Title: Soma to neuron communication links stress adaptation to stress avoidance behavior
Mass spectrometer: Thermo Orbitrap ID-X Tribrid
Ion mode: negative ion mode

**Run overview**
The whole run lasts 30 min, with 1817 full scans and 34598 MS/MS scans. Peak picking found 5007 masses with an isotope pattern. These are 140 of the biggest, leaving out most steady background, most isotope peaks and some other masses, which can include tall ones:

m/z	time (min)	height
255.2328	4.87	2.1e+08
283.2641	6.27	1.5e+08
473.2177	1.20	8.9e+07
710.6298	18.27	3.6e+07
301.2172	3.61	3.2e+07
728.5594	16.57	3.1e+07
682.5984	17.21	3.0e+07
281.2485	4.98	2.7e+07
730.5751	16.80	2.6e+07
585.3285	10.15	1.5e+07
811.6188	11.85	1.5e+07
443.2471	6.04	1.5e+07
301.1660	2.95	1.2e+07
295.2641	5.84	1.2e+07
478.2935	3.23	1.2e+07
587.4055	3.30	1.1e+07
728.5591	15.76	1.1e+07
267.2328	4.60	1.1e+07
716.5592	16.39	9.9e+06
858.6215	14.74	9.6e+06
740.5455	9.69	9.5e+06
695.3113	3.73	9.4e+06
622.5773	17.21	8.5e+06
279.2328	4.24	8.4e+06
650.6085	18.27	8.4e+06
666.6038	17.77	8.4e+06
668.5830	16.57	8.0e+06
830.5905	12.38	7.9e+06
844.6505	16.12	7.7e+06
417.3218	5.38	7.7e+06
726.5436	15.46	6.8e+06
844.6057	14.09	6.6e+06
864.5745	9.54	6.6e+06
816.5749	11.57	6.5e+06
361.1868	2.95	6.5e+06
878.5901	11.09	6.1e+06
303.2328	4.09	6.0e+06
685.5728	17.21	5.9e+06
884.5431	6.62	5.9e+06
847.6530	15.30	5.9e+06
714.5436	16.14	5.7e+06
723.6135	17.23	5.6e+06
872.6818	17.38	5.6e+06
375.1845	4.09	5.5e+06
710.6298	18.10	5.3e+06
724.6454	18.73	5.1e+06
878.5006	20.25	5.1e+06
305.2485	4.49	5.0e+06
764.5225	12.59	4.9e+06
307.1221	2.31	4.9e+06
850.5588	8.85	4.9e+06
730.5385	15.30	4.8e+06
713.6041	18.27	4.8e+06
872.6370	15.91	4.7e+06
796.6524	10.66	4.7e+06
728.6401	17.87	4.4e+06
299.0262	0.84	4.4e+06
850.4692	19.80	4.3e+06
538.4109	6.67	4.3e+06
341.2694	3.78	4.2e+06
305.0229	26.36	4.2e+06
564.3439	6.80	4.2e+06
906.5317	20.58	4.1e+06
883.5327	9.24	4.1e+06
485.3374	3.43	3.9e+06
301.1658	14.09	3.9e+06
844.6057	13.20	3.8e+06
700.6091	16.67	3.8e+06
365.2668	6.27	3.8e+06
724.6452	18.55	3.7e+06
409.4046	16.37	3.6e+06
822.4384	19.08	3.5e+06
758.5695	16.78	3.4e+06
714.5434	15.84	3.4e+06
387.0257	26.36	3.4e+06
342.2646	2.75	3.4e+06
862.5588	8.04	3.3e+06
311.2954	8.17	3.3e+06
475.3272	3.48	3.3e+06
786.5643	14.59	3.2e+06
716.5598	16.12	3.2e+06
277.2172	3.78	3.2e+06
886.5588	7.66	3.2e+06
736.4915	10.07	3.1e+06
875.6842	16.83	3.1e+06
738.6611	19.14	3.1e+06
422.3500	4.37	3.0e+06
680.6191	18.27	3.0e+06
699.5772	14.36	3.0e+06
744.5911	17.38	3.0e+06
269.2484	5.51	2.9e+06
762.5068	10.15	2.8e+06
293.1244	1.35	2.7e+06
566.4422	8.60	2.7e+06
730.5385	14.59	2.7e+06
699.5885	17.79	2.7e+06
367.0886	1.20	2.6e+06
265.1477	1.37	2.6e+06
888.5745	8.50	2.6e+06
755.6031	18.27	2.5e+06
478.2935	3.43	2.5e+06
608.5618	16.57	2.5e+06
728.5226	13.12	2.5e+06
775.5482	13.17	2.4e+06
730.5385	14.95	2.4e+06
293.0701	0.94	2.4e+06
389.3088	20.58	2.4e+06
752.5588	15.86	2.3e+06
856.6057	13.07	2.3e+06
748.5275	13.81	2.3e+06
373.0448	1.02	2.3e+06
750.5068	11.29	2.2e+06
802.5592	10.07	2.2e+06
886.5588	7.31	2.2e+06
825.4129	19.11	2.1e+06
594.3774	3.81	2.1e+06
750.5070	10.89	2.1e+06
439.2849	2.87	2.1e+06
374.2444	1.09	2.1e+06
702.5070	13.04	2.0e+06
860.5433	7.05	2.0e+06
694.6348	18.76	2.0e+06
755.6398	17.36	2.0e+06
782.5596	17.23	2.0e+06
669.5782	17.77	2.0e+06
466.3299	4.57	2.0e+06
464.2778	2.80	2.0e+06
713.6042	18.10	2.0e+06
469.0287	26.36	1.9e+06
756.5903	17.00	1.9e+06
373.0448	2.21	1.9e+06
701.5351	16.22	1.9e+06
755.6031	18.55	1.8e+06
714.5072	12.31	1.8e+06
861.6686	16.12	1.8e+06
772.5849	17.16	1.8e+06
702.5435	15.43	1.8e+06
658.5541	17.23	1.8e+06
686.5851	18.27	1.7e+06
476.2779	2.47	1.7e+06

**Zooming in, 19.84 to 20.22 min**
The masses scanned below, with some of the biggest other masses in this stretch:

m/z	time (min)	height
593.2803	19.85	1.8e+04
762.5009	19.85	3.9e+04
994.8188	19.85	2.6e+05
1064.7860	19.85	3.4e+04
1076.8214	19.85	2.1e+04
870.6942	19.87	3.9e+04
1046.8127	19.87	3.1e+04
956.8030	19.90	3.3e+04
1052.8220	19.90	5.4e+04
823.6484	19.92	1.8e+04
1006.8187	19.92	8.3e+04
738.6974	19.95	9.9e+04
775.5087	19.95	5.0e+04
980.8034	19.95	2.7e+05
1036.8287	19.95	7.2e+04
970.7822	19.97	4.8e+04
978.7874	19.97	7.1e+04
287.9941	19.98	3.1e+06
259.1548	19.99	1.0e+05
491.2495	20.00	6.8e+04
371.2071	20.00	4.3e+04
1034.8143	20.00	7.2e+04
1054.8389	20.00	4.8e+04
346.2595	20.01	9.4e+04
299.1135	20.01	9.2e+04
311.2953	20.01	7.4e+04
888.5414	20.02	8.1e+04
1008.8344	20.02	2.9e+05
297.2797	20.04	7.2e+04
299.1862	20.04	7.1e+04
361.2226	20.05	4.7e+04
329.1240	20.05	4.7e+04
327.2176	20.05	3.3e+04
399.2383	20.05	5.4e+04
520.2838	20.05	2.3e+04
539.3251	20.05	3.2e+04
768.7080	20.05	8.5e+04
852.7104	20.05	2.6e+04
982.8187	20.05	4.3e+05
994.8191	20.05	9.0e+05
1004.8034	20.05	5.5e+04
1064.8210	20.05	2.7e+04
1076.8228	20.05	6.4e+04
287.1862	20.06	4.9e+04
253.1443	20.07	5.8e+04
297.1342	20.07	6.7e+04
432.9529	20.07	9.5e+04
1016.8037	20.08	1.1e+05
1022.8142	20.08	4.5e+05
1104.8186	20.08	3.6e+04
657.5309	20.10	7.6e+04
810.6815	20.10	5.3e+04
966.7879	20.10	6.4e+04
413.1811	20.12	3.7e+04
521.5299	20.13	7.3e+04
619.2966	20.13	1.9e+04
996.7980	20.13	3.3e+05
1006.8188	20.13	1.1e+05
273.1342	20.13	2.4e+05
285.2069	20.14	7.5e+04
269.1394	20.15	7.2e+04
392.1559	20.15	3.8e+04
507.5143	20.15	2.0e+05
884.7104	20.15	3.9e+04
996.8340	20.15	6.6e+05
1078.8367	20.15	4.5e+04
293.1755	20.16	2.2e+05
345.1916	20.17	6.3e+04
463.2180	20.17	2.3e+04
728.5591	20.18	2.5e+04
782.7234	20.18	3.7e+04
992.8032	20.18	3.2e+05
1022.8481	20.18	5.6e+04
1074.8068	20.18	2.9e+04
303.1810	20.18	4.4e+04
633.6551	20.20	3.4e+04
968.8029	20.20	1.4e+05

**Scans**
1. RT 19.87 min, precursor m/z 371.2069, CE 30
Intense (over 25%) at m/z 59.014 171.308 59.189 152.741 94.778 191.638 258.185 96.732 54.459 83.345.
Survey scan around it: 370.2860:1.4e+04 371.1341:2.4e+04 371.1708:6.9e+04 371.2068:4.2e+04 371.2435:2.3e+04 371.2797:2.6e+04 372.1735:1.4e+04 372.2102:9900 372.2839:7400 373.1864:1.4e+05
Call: The ion is C19H31O7-. A better scan would help confirm this. Some main peaks are unassigned, so the spectrum may be mixed. The spectrum may be mixed.

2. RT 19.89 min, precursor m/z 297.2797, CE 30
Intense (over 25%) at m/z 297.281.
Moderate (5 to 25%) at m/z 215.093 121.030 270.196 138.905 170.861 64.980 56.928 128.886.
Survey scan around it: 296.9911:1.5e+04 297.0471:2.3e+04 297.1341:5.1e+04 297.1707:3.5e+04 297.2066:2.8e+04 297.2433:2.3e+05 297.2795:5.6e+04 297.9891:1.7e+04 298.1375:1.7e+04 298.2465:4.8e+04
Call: Best ion formula, uncertain: C19H37O2-. A better scan would help confirm this. The spectrum may be mixed.

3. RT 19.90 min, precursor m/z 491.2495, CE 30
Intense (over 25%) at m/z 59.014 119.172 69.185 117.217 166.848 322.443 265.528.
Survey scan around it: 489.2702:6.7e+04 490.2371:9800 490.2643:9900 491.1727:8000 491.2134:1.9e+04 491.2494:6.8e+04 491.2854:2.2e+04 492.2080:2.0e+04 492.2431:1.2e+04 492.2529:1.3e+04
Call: Best ion formula, uncertain: C23H39O11-. This ion alone may not settle the call. Some main peaks are unassigned, so the spectrum may be mixed.

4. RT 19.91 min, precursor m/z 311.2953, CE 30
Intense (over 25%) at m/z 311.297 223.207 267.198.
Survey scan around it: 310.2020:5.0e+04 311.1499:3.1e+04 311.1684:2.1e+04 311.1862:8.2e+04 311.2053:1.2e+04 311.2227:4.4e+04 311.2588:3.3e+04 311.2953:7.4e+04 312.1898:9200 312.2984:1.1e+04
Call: Ion C20H39O2-, likely [M-H]- of C20H40O2; structure open. The spectrum may be mixed.

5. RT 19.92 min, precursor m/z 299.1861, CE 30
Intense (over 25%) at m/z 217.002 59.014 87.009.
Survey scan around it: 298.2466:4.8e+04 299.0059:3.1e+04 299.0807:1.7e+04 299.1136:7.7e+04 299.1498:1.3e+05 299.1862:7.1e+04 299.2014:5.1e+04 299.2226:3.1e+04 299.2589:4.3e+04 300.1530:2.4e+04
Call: Assigned product ions: 87.009 C3H3O3-, 59.014 C2H3O2-. Best ion formula, uncertain: C16H27O5-. The spectrum may be mixed.

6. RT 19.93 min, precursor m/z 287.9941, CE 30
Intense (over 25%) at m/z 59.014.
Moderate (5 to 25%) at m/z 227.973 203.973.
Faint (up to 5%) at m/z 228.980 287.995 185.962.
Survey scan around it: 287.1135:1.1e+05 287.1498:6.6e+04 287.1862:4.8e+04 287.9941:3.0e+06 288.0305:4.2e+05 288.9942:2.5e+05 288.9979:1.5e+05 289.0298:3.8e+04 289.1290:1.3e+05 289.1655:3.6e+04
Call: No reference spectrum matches. No formula scored well. Precursor loses C2H4O2 to 227.973.

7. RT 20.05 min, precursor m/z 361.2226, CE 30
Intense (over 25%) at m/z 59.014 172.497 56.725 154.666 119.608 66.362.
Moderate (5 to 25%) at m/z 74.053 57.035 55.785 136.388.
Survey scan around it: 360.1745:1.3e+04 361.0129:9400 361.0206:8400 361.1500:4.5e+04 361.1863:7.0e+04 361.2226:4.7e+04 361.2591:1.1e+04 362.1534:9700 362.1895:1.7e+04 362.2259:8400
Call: Assigned product ions: 59.014 C2H3O2-, 57.035 C3H5O-. The ion is C18H33O7-. Some main peaks are unassigned, so the spectrum may be mixed. The spectrum may be mixed.

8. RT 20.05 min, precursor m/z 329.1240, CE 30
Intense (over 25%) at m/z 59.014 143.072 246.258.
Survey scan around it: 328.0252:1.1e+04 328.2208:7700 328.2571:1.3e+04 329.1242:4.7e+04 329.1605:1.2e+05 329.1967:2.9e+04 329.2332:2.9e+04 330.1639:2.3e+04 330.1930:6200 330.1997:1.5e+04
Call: Best ion formula, uncertain: C15H21O8-. The spectrum may be mixed.

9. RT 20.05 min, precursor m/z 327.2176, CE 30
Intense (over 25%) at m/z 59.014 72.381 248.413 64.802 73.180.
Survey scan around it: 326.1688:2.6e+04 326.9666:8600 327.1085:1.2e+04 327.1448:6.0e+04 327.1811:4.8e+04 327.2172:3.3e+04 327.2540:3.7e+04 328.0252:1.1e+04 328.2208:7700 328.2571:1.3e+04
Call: The ion is C18H31O5-. This ion alone may not settle the call. Some main peaks are unassigned, so the spectrum may be mixed. The spectrum may be mixed.

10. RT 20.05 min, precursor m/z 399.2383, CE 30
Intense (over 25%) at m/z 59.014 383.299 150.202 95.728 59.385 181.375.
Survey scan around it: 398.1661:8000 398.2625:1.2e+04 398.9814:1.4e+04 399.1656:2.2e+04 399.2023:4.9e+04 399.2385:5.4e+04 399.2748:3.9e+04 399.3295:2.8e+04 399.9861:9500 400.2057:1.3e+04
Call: Best ion formula, uncertain: C21H35O7-. Some main peaks are unassigned, so the spectrum may be mixed. The spectrum may be mixed.

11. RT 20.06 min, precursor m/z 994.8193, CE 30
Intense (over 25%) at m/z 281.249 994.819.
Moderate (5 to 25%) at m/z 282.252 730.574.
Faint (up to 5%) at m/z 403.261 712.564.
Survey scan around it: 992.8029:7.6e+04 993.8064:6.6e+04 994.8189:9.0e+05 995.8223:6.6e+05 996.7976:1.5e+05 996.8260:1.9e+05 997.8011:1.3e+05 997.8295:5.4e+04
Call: Assigned product ions: 730.574 C41H81NO7P-, 712.564 C41H79NO6P-, 403.261 C21H40O5P-, 281.249 C18H33O2-. Ion C59H113NO8P-, likely [M-H]- of C59H114NO8P; structure open. Class: Glycerophospholipids.
Candidates for C59H114NO8P [M-H]-, with the chance of each:
  CCCCCCCCC=CCCCCCCCC(=O)OC(COC=CCCCCCCCCCCCCCCCC)COP(=O)(O)OCCNC(=O)CCCCCCCCCCCCCCCCC: 0.27
  not listed: 0.73

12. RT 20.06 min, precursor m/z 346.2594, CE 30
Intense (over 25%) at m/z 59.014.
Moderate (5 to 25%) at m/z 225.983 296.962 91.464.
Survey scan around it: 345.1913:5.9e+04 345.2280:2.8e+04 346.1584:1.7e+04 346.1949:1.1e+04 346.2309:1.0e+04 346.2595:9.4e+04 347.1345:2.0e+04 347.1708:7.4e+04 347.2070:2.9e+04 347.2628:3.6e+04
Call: The ion is C18H36NO5-.

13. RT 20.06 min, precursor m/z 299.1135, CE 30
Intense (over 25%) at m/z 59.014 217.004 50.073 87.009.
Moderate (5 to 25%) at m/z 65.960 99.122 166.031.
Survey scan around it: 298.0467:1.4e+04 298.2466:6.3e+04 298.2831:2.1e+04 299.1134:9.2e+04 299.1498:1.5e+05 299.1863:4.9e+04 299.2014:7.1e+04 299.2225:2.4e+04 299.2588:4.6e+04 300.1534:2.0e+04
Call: Best ion formula, uncertain: C14H19O7-. A better scan would help confirm this. The spectrum may be mixed.

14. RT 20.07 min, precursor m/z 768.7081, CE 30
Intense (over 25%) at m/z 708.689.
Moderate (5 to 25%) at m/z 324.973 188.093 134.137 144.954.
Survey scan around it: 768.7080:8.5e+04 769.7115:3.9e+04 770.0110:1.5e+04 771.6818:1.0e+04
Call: Probably Cer 45:0;O3, C45H91NO4, as [M+CH3COO]-.

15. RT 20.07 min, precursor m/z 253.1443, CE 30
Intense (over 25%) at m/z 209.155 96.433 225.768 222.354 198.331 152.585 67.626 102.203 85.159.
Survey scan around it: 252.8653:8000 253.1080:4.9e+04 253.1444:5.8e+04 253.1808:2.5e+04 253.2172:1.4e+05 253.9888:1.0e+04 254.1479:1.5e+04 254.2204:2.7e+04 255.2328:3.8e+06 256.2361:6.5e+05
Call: The ion is C14H21O4-. A better scan would help confirm this. The spectrum may be mixed.

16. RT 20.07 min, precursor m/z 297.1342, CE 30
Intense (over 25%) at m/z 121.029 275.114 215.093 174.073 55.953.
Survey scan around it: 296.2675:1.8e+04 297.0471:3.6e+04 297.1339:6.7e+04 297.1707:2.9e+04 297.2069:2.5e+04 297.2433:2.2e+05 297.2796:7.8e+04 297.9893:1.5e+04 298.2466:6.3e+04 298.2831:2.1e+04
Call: Best ion formula, uncertain: C15H21O6-. A better scan would help confirm this. The spectrum may be mixed.

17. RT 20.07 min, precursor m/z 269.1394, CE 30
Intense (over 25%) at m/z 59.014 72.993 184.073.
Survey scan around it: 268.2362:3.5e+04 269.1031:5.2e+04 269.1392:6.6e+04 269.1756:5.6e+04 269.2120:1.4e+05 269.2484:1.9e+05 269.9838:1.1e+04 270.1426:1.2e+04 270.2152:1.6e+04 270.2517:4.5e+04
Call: Best ion formula, uncertain: C14H21O5-. A better scan would help confirm this. The spectrum may be mixed.

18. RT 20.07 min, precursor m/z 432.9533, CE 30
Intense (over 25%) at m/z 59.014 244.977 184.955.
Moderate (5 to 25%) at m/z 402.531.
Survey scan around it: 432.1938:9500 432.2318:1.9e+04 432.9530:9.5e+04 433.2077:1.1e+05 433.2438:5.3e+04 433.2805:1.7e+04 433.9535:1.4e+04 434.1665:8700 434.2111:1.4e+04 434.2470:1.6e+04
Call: Reads as inorganic or metal-containing ion. The spectrum may be mixed.

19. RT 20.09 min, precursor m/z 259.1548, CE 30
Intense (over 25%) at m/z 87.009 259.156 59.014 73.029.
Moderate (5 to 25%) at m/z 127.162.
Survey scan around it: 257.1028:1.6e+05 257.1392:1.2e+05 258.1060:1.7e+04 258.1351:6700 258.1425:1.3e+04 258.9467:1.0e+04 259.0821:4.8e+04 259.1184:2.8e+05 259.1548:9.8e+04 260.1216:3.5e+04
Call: The ion is C13H23O5-.

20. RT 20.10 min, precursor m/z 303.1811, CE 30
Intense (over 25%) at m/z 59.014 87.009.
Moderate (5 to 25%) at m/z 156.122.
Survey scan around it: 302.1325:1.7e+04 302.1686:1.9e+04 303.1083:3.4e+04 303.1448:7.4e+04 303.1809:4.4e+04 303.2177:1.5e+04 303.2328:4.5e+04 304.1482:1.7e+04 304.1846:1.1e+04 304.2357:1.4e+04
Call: The ion is C15H27O6-.

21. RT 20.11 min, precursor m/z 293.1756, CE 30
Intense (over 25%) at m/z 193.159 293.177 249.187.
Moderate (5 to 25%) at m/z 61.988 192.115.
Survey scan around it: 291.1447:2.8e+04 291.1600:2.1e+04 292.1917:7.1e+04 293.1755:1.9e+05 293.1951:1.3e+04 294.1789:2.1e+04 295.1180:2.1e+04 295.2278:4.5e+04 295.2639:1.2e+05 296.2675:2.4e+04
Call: The ion is C17H25O4-.

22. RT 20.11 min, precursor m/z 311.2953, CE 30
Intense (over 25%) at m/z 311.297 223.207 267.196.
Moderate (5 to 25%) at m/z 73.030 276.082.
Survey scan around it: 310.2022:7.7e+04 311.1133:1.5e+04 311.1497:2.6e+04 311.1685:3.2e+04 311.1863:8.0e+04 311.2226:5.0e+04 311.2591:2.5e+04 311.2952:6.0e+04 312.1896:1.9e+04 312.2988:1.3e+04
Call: The ion is C20H39O2-.
Candidates for C20H40O2 [M-H]-, with the chance of each:
  phytanate, CC(C)CCCC(C)CCCC(C)CCCC(C)CC(=O)O: 0.20
  not listed: 0.80

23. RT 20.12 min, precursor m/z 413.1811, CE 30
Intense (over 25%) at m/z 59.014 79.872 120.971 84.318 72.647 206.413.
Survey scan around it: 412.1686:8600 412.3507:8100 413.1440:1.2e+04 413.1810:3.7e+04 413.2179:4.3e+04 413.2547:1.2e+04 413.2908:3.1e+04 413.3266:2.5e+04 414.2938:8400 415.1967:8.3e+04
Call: Best ion formula, uncertain: C20H29O9-. Some main peaks are unassigned, so the spectrum may be mixed. The spectrum may be mixed.

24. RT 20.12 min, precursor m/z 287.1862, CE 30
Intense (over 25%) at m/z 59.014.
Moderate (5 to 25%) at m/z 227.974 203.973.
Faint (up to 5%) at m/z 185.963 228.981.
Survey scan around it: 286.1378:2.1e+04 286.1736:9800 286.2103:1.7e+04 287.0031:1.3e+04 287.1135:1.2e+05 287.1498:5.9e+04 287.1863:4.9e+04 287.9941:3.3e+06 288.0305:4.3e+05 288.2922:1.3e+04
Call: The ion is C15H27O5-. This ion alone may not settle the call.

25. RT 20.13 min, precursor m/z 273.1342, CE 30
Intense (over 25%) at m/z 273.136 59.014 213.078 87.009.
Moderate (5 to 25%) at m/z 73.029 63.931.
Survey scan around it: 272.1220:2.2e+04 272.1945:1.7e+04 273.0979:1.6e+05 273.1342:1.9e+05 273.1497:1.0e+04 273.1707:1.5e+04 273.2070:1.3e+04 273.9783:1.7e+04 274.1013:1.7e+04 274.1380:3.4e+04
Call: The ion is C13H21O6-.

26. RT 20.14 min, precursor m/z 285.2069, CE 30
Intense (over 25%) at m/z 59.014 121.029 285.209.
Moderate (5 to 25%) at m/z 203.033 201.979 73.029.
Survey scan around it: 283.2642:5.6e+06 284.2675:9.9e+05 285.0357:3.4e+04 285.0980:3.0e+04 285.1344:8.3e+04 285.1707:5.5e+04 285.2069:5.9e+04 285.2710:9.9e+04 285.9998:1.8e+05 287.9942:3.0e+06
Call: The ion is C16H29O4-.

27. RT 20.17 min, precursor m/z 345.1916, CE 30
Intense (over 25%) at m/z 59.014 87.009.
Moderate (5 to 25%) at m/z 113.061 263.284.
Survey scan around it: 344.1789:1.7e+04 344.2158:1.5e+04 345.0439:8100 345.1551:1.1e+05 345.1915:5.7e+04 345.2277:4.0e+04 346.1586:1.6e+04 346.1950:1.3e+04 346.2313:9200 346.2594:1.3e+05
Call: Assigned ions: 113.061 C6H9O2-, 87.009 C3H3O3-, 59.014 C2H3O2-. The ion is C17H29O7-.

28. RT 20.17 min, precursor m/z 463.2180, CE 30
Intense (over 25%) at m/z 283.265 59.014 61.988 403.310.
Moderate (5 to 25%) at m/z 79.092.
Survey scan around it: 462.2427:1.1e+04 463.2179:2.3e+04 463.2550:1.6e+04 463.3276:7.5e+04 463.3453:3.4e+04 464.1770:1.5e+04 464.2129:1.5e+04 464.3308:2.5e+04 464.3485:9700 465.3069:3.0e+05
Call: Best ion formula, uncertain: C21H35O11-. This ion alone may not settle the call. The spectrum may be mixed.

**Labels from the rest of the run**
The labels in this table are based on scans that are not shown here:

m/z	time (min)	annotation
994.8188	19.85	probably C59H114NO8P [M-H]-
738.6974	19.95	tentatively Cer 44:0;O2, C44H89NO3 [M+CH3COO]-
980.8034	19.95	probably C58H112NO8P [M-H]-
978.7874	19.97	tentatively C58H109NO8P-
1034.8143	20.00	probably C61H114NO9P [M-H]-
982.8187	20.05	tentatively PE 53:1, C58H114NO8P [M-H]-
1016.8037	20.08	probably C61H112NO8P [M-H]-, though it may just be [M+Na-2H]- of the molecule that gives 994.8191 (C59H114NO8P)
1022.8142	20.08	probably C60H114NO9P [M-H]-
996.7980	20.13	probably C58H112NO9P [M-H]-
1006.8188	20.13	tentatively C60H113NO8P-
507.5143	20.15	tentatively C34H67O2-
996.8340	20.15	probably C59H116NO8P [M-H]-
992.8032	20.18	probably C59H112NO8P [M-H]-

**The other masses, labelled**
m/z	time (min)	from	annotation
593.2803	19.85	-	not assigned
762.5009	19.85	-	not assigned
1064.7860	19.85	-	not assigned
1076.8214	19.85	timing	probably [M-H+CH3COONa]- of the molecule that gives 994.8188 (C59H114NO8P)
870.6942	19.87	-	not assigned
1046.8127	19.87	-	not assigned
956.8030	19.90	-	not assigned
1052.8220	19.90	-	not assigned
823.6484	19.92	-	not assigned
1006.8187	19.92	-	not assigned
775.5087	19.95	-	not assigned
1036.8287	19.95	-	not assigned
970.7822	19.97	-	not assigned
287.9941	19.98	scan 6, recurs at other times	not assigned (perhaps background, or a peak's tail)
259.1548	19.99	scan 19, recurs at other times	C13H23O5- (perhaps background, or a peak's tail)
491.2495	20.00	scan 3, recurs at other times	tentatively C23H39O11- (the spectrum may be mixed) (perhaps background, or a peak's tail)
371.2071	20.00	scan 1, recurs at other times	probably C19H31O7- (the spectrum may be mixed) (perhaps background, or a peak's tail)
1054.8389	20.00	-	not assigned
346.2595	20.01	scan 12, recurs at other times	C18H36NO5- (perhaps background, or a peak's tail)
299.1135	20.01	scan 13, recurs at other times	tentatively C14H19O7- (the spectrum may be mixed) (perhaps background, or a peak's tail)
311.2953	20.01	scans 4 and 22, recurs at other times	probably C20H40O2 [M-H]- (the spectrum may be mixed) (perhaps background, or a peak's tail)
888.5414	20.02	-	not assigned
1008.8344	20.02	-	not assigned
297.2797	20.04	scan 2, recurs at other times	tentatively C19H37O2- (the spectrum may be mixed) (perhaps background, or a peak's tail)
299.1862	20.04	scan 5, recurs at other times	tentatively C16H27O5- (the spectrum may be mixed) (perhaps background, or a peak's tail)
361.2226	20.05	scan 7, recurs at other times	probably C18H33O7- (the spectrum may be mixed) (perhaps background, or a peak's tail)
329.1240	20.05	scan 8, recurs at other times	tentatively C15H21O8- (the spectrum may be mixed) (perhaps background, or a peak's tail)
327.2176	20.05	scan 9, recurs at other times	probably C18H31O5- (the spectrum may be mixed) (perhaps background, or a peak's tail)
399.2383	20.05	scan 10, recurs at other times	tentatively C21H35O7- (the spectrum may be mixed) (perhaps background, or a peak's tail)
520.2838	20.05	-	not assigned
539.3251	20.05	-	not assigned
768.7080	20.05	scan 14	likely Cer 45:0;O3, C45H91NO4 [M+CH3COO]-
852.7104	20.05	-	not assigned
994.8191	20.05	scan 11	probably C59H114NO8P [M-H]-
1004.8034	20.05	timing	probably [M+Na-2H]- of the molecule that gives 982.8187 (tentatively PE 53:1)
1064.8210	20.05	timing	probably [M-H+CH3COONa]- of the molecule that gives 982.8187 (tentatively PE 53:1)
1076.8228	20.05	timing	probably [M-H+CH3COONa]- of the molecule that gives 994.8191 (C59H114NO8P)
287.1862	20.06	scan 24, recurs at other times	probably C15H27O5- (perhaps background, or a peak's tail)
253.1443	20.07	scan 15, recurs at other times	probably C14H21O4- (the spectrum may be mixed) (perhaps background, or a peak's tail)
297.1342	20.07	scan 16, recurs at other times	tentatively C15H21O6- (the spectrum may be mixed) (perhaps background, or a peak's tail)
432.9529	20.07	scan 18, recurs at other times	probably an inorganic or metal-containing ion (perhaps background, or a peak's tail)
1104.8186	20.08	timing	probably [M-H+CH3COONa]- of the molecule that gives 1022.8142 (C60H114NO9P)
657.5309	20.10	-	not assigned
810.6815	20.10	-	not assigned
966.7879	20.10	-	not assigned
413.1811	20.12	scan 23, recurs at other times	tentatively C20H29O9- (the spectrum may be mixed) (perhaps background, or a peak's tail)
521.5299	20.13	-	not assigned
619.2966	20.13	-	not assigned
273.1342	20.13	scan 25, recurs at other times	C13H21O6- (perhaps background, or a peak's tail)
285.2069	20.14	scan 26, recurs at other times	C16H29O4- (perhaps background, or a peak's tail)
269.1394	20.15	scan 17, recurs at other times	tentatively C14H21O5- (the spectrum may be mixed) (perhaps background, or a peak's tail)
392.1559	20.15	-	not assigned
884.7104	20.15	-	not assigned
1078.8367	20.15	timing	probably [M-H+CH3COONa]- of the molecule that gives 996.8340 (C59H116NO8P)
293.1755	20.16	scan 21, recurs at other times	C17H25O4- (perhaps background, or a peak's tail)
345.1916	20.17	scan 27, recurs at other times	C17H29O7- (perhaps background, or a peak's tail)
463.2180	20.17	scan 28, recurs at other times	tentatively C21H35O11- (the spectrum may be mixed) (perhaps background, or a peak's tail)
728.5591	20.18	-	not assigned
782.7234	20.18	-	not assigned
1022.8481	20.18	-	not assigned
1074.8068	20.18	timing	probably [M-H+CH3COONa]- of the molecule that gives 992.8032 (C59H112NO8P)
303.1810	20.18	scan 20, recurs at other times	C15H27O6- (perhaps background, or a peak's tail)
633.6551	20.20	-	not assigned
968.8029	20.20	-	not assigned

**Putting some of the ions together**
- At 19.85 min, 2 masses probably come from one molecule, C59H114NO8P: 994.8188 [M-H]- and 1076.8214 [M-H+CH3COONa]-.
- At 20.05 min, 3 masses probably come from one molecule, tentatively PE 53:1 (C58H114NO8P): 982.8187 [M-H]-, 1004.8034 [M+Na-2H]- and 1064.8210 [M-H+CH3COONa]-.
- At 20.05 min, 2 masses probably come from one molecule, C59H114NO8P: 994.8191 [M-H]- and 1076.8228 [M-H+CH3COONa]-.
- At 20.08 min, 2 masses probably come from one molecule, C60H114NO9P: 1022.8142 [M-H]- and 1104.8186 [M-H+CH3COONa]-.
- At 20.15 min, 2 masses probably come from one molecule, C59H116NO8P: 996.8340 [M-H]- and 1078.8367 [M-H+CH3COONa]-.
- At 20.18 min, 2 masses probably come from one molecule, C59H112NO8P: 992.8032 [M-H]- and 1074.8068 [M-H+CH3COONa]-.